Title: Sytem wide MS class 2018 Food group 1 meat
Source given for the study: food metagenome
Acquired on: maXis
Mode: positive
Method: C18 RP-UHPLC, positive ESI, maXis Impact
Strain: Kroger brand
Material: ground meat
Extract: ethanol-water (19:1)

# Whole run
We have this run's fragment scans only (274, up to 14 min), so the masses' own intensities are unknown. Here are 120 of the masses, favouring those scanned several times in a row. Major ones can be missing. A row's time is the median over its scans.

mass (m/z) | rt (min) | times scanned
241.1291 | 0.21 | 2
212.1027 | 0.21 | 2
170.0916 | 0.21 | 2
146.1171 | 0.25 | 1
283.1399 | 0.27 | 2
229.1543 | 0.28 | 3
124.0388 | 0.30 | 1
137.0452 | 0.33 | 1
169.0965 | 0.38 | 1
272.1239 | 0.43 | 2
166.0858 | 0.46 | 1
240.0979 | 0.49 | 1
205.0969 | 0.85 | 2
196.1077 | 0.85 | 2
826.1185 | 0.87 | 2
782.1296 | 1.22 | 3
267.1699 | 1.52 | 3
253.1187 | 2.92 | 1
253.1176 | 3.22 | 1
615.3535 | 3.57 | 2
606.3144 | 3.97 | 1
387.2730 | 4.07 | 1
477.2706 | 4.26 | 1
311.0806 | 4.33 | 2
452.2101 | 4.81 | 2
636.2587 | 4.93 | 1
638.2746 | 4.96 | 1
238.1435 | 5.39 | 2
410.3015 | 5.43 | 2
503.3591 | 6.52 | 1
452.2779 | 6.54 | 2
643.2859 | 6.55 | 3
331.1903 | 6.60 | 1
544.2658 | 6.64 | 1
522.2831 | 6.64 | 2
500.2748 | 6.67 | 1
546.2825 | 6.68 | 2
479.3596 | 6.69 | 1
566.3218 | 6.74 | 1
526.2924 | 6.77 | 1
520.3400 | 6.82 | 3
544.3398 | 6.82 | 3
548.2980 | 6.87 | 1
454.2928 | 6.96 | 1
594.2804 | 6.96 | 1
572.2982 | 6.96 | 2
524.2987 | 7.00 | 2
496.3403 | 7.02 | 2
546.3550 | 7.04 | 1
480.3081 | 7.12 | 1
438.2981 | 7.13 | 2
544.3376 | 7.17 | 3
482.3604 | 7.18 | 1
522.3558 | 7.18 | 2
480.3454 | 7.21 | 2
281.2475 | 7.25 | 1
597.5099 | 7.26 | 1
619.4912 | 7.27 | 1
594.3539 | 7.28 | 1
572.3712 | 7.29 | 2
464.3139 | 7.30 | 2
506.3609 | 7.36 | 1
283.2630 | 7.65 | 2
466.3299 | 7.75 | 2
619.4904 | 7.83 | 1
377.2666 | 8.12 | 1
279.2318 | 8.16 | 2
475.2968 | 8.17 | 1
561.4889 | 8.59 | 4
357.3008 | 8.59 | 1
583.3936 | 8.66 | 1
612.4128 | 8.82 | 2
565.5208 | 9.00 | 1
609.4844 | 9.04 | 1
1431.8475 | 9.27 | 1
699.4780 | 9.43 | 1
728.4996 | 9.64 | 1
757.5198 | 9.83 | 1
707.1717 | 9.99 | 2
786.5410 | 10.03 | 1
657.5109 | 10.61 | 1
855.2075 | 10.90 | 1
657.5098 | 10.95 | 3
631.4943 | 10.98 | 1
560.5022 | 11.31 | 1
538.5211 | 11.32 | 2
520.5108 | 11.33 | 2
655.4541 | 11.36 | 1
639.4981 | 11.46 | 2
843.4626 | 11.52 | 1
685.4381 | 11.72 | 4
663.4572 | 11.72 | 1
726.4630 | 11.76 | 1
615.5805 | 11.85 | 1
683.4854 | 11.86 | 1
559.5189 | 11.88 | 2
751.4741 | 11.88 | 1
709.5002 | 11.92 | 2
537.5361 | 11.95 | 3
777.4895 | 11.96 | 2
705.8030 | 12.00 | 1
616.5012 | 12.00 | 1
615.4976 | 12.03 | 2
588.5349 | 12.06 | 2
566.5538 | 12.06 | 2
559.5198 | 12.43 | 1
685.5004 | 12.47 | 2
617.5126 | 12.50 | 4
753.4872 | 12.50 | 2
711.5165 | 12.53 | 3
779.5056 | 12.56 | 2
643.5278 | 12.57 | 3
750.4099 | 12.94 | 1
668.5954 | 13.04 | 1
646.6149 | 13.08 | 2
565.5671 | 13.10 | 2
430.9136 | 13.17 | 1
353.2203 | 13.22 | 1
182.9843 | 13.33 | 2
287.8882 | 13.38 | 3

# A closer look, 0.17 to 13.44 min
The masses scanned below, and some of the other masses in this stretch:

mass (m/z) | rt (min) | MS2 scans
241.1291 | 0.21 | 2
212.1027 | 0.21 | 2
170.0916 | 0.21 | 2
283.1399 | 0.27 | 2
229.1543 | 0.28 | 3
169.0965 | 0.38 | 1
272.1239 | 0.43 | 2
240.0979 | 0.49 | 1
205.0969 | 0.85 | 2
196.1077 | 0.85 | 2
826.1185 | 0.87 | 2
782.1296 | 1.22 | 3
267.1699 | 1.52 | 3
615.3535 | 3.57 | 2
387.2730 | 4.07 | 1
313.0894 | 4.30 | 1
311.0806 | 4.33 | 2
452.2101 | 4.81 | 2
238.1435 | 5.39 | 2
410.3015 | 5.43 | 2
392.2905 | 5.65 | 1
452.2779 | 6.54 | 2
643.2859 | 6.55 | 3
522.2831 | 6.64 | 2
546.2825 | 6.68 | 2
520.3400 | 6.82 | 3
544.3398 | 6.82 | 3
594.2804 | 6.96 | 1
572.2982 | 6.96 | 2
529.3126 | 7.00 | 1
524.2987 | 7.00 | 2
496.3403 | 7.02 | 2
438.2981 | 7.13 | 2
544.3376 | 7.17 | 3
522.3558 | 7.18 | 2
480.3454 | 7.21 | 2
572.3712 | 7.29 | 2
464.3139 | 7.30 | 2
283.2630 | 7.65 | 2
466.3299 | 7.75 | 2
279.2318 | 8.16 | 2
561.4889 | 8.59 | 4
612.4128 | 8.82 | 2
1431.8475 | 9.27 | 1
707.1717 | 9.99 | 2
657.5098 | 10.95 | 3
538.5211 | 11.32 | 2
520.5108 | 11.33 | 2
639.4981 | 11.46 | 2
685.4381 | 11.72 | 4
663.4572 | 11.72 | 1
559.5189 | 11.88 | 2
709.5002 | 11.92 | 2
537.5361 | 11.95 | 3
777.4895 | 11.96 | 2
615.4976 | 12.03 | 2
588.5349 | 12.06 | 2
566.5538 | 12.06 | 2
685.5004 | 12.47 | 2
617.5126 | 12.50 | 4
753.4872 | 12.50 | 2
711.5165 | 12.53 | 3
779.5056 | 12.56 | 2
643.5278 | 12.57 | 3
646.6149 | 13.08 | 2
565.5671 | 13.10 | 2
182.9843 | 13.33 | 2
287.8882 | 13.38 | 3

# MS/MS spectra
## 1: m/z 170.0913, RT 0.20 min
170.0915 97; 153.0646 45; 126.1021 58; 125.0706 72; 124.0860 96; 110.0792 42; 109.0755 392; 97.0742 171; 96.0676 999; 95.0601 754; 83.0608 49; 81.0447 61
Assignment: Likely 3-methylhistidine, Cn1cncc1CC(N)C(=O)O (C7H11N3O2, [M+H]+). (p = 0.75). Class: Carboxylic acids and derivatives.
Ranked candidates for C7H11N3O2 [M+H]+: 3-methylhistidine, Cn1cncc1CC(N)C(=O)O: 0.75; 1-Methyl-L-histidine, Cn1cnc(CC(N)C(=O)O)c1: 0.05; other: 0.20

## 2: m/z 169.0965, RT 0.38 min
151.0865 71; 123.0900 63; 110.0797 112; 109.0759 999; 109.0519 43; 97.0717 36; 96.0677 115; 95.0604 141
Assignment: Likely formula C8H12N2O2 ([M+H]+, ion C8H13N2O2+). (p = 0.88)

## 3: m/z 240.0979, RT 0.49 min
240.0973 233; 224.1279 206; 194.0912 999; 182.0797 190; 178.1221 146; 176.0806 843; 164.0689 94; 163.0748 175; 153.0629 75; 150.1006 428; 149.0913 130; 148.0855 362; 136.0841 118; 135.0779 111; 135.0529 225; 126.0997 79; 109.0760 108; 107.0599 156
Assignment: Likely formula C10H13N3O4 ([M+H]+, ion C10H14N3O4+). (p = 0.88) Class: Carboxylic acids and derivatives.

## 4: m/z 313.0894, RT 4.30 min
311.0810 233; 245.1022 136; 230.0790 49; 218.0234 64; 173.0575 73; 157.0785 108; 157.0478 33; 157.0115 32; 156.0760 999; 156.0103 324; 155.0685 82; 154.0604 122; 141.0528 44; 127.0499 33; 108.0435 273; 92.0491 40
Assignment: Fragments with one fitting formula: 156.0760 C6H10N3O2+, 154.0604 C6H8N3O2+.

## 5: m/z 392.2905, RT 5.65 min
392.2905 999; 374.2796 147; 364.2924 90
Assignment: Likely formula C22H37N3O3 ([M+H]+, ion C22H38N3O3+). (p = 0.91)

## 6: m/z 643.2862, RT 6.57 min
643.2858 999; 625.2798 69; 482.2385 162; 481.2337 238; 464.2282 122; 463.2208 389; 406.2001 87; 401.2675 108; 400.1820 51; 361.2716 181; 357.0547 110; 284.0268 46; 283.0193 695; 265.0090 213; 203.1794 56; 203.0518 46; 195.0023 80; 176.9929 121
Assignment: Tentatively the lipid LPI 20:4 (C29H49O12P, [M+Na]+). (p = 0.57)

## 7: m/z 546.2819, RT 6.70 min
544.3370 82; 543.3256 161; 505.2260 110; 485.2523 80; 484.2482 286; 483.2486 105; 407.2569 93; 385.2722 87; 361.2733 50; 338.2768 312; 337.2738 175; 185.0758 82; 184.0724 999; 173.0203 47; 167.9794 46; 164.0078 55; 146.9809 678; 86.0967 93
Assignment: Composition C26H45NO9P+; not identified further. This scan alone may not settle the call.

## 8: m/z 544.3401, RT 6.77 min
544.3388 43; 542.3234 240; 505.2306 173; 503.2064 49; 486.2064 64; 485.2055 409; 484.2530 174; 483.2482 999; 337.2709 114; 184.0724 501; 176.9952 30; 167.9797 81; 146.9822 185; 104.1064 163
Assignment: Composition C28H51NO7P+; not identified further. This scan alone may not settle the call. Some main peaks are unassigned, so the spectrum may be mixed.

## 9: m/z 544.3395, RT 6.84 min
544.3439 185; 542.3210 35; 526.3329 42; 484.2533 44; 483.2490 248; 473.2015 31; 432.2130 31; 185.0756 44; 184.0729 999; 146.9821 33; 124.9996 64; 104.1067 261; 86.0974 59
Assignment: Probably LPC 20:4, C28H50NO7P, as [M+H]+. (p = 0.73)

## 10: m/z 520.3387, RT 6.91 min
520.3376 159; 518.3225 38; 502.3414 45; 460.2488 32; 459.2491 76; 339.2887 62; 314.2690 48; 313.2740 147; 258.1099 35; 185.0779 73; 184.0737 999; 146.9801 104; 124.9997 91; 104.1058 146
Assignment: Tentatively the lipid LPC 18:2 (C26H50NO7P, [M+H]+). Another ion of the same compound would help confirm this. (p = 0.56)

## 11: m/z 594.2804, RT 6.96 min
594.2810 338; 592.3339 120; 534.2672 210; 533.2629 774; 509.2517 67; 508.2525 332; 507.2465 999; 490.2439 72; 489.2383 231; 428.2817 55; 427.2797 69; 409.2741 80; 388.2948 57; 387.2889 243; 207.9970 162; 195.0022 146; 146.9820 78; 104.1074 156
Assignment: Probably LPS 22:5, C28H46NO9P, as [M+Na]+. (p = 0.74)

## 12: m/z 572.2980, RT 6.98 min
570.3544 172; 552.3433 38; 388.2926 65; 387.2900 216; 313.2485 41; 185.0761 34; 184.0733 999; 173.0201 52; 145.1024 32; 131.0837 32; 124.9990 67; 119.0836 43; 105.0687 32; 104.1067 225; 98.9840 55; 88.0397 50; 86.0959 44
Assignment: Elutes with scan 11, and together they fit one molecule, C28H46NO9P, as [M+Na]+ there and [M+H]+ here. Tentatively the lipid LPS 22:5 (C28H46NO9P, [M+H]+). (p = 0.55)

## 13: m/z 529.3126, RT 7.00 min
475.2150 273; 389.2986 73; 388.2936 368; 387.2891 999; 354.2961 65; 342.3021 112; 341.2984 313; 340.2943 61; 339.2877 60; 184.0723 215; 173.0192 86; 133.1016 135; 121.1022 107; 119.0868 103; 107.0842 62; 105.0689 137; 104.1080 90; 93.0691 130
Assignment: Best ion formula, uncertain: C27H47NO7P+. The selected precursor is its M+1 isotope peak. (p = 0.72)

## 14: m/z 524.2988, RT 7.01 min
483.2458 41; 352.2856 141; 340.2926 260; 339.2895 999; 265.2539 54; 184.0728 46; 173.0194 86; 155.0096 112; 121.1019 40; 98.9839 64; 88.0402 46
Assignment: Composition C24H47NO9P+; not identified further. (p = 0.98) Class: Glycerophospholipids. This scan alone may not settle the call.

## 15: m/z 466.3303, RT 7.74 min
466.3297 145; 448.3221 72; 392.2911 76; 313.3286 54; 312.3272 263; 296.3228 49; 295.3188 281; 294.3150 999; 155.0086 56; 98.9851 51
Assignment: Tentatively the lipid LPE O-18:1 (C23H48NO6P, [M+H]+). Another ion of the same compound would help confirm this. (p = 0.53)

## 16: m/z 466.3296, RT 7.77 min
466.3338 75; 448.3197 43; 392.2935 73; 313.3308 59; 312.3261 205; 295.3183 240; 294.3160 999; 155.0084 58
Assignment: Tentatively the lipid LPE O-18:1 (C23H48NO6P, [M+H]+). Another ion of the same compound would help confirm this. (p = 0.63)

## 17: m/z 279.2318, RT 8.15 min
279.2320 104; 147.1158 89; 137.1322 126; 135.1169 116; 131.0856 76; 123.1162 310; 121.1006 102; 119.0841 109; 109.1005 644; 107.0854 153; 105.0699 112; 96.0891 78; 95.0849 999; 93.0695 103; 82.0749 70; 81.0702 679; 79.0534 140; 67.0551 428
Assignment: Probably FA 18:3, C18H30O2, as [M+H]+. (p = 0.81)

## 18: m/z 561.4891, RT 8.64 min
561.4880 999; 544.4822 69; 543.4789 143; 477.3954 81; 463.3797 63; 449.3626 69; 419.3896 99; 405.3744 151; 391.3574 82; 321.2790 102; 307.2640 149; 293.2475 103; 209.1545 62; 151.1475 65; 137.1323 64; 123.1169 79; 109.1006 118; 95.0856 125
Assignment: Composition C36H65O4+; not identified further. (p = 0.99) Class: Fatty Acyls.

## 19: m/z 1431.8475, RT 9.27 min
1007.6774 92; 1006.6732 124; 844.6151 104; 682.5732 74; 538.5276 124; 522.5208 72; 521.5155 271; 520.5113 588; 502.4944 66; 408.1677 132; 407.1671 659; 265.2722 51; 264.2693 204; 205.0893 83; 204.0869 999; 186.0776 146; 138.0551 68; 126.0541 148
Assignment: [M+H]+ of C68H123N3O28; a weak lead is i-Forssman d18:1/16:0, CCCCCCCCCCCCCC=CC(O)C(COC1OC(CO)C(OC2OC(CO)C(O)C(OC3OC(CO)C(O)C(OC4OC(CO)C(O)C(OC5OC(CO)C(O)C(O)C5NC(C)=O)C4NC(C)=O)C3O)C2O)C(O)C1O)NC(=O)CCCCCCCCCCCCCCC or something close to it. (p = 0.51) Class: Sphingolipids. The selected precursor is its M+1 isotope peak.

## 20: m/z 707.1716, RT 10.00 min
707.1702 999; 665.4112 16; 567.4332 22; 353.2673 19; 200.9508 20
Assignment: Reads as siloxane background ion. This scan alone may not settle the call. (p = 0.93)

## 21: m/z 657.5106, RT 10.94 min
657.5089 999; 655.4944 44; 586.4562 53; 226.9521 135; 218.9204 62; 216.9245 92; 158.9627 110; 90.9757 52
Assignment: Reads as inorganic or metal-containing ion. (p = 0.80)

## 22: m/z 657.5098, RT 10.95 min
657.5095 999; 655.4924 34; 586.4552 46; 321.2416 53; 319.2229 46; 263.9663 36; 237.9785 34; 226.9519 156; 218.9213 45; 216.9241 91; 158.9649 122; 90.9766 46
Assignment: Reads as inorganic or metal-containing ion. (p = 0.80)

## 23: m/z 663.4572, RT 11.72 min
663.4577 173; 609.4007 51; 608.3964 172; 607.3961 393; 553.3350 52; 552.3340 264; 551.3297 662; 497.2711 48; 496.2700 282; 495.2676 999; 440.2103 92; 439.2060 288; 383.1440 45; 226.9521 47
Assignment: Best ion formula, uncertain: C42H64O4P+. This scan alone may not settle the call.

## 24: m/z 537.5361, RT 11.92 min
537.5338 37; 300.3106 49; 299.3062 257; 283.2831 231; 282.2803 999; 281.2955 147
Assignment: Best ion formula, uncertain: C34H69N2O2+. This scan alone may not settle the call.

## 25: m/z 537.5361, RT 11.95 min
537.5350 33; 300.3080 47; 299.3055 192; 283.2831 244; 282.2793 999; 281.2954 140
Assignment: [M+H]+ of C34H68N2O2; a weak lead is N-[2-(hexadecanoylamino)ethyl]hexadecanamide, CCCCCCCCCCCCCCCC(=O)NCCNC(=O)CCCCCCCCCCCCCCC or something close to it. (p = 0.68) Class: Fatty Acyls.

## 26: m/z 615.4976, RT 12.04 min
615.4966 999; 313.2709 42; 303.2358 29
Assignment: Best ion formula, uncertain: C39H67O5+. This scan alone may not settle the call.

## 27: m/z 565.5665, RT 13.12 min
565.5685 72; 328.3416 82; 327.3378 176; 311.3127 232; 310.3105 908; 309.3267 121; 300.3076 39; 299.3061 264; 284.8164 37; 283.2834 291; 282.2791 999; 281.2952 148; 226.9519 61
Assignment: [M+H]+ of C36H72N2O2; a weak lead is N-[2-(hexadecanoylamino)ethyl]octadecanamide, CCCCCCCCCCCCCCCCCC(=O)NCCNC(=O)CCCCCCCCCCCCCCC or something close to it. (p = 0.56) Class: Fatty Acyls.

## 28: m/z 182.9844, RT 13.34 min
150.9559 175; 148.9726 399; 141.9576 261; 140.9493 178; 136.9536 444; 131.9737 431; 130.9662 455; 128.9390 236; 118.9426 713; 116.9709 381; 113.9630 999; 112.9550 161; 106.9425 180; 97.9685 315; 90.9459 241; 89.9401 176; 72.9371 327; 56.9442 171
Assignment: Reads as inorganic or metal-containing ion. (p = 0.80)

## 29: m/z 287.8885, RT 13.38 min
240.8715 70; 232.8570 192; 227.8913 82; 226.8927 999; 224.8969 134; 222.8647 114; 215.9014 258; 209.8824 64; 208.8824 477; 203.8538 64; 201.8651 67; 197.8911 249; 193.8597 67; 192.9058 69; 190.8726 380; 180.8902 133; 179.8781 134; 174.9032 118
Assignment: Reads as inorganic or metal-containing ion. (p = 0.80)

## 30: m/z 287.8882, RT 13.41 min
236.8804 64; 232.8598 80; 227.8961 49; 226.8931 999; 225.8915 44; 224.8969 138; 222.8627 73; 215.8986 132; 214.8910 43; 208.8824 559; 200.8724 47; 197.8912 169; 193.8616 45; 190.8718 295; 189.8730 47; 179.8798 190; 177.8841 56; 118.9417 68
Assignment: Reads as inorganic or metal-containing ion. (p = 0.80)

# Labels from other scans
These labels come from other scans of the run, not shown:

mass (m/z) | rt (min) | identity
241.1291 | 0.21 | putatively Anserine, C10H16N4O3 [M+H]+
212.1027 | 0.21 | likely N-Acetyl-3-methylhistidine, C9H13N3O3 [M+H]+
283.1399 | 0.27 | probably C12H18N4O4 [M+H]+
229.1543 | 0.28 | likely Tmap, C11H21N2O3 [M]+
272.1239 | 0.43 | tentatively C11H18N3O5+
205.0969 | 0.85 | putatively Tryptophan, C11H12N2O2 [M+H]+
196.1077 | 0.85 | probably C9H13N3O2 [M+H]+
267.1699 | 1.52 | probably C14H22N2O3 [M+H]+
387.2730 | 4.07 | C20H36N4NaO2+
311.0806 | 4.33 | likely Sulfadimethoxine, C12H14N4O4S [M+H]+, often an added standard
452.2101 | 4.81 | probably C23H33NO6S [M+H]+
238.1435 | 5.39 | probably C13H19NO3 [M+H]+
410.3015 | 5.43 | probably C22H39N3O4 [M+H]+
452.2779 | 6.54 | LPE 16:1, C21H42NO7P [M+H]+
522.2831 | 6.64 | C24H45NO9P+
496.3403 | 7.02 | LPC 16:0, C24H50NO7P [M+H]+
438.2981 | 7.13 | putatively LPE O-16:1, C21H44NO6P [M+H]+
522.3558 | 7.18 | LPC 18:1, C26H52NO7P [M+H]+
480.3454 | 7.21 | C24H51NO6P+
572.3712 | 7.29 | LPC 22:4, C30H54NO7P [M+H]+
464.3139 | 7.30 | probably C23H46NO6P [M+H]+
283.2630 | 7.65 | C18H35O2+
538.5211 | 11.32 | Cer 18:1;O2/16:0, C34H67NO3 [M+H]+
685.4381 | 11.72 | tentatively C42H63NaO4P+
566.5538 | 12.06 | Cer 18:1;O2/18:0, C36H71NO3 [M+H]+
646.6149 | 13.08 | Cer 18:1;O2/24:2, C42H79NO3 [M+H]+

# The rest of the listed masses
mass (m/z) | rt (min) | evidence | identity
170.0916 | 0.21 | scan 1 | likely 3-methylhistidine, C7H11N3O2 [M+H]+
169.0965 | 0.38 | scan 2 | probably C8H12N2O2 [M+H]+
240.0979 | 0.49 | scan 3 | probably C10H13N3O4 [M+H]+
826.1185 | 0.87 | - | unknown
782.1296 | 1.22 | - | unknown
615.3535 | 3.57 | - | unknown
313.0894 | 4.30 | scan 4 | unknown
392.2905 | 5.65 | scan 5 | probably C22H37N3O3 [M+H]+
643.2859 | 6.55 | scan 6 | tentatively LPI 20:4, C29H49O12P [M+Na]+
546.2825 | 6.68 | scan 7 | probably C26H45NO9P+
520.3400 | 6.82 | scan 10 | tentatively LPC 18:2, C26H50NO7P [M+H]+
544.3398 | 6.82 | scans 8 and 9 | likely LPC 20:4, C28H50NO7P [M+H]+
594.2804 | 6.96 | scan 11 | likely LPS 22:5, C28H46NO9P [M+Na]+
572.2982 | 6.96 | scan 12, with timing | probably [M+H]+ of the molecule that gives 594.2804 (likely LPS 22:5)
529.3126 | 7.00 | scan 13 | perhaps an isotope peak of C27H47NO7P+
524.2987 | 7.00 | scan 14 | probably C24H47NO9P+
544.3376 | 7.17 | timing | probably [M+Na]+ of the molecule that gives 522.3558 (LPC 18:1)
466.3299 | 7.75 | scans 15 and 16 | tentatively LPE O-18:1, C23H48NO6P [M+H]+
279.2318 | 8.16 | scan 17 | likely FA 18:3, C18H30O2 [M+H]+
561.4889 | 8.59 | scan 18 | C36H65O4+
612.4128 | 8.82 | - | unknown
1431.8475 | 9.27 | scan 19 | perhaps an isotope peak of C68H124N3O28+
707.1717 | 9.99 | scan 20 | probably a siloxane background ion
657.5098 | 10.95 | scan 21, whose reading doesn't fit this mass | unknown
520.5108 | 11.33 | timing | probably [M+H-H2O]+ of the molecule that gives 538.5211 (Cer 18:1;O2/16:0)
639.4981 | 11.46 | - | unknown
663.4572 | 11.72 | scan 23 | tentatively C42H64O4P+
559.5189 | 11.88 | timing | probably [M+Na]+ of the molecule that gives 537.5361 (tentatively N-[2-(hexadecanoylamino)ethyl]hexadecanamide or an isomer), usually a lab contaminant
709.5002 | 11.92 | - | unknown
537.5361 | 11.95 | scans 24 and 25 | tentatively N-[2-(hexadecanoylamino)ethyl]hexadecanamide or an isomer, C34H68N2O2 [M+H]+, usually a lab contaminant
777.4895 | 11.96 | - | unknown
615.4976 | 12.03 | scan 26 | tentatively C39H67O5+
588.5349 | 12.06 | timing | probably [M+Na]+ of the molecule that gives 566.5538 (Cer 18:1;O2/18:0)
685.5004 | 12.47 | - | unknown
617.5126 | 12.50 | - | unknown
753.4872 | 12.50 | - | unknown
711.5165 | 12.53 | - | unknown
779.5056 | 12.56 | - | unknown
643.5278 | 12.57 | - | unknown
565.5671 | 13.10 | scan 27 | tentatively N-[2-(hexadecanoylamino)ethyl]octadecanamide or an isomer, C36H72N2O2 [M+H]+, usually a lab contaminant
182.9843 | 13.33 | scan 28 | probably an inorganic or metal-containing ion
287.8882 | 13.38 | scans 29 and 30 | probably an inorganic or metal-containing ion

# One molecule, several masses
- At 6.96 min, 2 masses probably come from one molecule, likely LPS 22:5 (C28H46NO9P): 594.2804 [M+Na]+ and 572.2982 [M+H]+.
- At 7.18 min, 2 masses probably come from one molecule, LPC 18:1 (C26H52NO7P): 522.3558 [M+H]+ and 544.3376 [M+Na]+.
- At 11.32 min, 2 masses probably come from one molecule, Cer 18:1;O2/16:0 (C34H67NO3): 538.5211 [M+H]+ and 520.5108 [M+H-H2O]+.
- At 11.95 min, 2 masses probably come from one molecule, tentatively N-[2-(hexadecanoylamino)ethyl]hexadecanamide or an isomer (C34H68N2O2), usually a lab contaminant: 537.5361 [M+H]+ and 559.5189 [M+Na]+.
- At 12.06 min, 2 masses probably come from one molecule, Cer 18:1;O2/18:0 (C36H71NO3): 566.5538 [M+H]+ and 588.5349 [M+Na]+.